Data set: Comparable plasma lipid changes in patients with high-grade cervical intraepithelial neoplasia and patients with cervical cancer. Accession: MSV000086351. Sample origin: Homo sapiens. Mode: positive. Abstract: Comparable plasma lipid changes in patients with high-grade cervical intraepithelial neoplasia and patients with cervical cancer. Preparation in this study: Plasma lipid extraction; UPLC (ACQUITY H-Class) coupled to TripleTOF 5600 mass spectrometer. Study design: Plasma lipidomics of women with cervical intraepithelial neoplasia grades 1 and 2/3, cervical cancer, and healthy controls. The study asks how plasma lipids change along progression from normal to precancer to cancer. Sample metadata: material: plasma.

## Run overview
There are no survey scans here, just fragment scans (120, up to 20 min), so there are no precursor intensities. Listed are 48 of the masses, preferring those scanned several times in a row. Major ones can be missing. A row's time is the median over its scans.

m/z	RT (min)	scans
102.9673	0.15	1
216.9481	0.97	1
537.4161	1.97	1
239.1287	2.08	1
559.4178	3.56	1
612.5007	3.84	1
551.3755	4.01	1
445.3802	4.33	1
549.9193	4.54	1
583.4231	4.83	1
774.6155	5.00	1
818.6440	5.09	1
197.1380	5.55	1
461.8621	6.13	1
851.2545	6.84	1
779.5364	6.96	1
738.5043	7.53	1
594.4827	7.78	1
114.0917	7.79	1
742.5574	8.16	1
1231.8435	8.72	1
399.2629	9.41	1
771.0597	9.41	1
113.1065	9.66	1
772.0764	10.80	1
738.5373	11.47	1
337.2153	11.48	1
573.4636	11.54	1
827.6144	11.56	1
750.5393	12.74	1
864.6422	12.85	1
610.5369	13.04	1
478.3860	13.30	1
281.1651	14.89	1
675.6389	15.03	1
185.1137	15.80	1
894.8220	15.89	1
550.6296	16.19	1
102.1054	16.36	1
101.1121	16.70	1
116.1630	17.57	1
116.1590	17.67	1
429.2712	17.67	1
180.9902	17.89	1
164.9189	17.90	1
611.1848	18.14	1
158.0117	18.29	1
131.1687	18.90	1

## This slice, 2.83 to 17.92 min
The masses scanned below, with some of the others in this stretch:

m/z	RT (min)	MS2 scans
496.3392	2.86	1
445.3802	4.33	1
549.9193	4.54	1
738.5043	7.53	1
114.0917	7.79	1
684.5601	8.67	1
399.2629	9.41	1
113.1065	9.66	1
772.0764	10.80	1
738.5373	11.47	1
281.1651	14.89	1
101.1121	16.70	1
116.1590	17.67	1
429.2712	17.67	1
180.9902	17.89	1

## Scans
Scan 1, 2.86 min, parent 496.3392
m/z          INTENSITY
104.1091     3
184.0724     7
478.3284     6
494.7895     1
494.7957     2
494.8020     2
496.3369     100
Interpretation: Ion formula probably C24H51NO7P+.

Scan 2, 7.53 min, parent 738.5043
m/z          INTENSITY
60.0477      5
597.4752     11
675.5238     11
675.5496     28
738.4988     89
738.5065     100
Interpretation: Ion formula probably C41H73NO8P+.

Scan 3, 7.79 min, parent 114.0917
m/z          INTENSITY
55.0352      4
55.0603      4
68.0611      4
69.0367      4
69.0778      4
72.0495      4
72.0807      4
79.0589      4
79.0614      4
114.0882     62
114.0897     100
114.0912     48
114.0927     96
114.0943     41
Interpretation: Ion formula probably C6H12NO+.

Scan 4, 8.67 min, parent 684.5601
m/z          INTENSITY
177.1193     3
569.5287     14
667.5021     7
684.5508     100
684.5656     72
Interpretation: Reads as inorganic or metal-containing ion.

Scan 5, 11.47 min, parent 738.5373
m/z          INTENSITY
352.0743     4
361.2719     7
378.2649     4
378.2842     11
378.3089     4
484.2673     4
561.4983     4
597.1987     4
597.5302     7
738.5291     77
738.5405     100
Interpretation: Ion formula probably C42H77NO7P+.

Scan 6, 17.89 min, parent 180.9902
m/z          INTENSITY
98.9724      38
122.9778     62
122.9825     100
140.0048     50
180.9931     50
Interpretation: Reads as inorganic or metal-containing ion.

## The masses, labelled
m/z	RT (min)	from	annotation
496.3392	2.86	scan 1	tentatively C24H51NO7P+
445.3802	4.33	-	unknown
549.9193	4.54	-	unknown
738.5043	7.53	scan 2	tentatively C41H73NO8P+
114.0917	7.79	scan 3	tentatively C6H12NO+
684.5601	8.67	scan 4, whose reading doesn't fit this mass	unknown
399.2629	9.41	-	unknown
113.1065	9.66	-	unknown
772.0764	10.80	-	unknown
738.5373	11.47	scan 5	tentatively C42H77NO7P+
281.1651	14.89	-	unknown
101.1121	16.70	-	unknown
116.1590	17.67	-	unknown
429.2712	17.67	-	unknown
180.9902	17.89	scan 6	probably an inorganic or metal-containing ion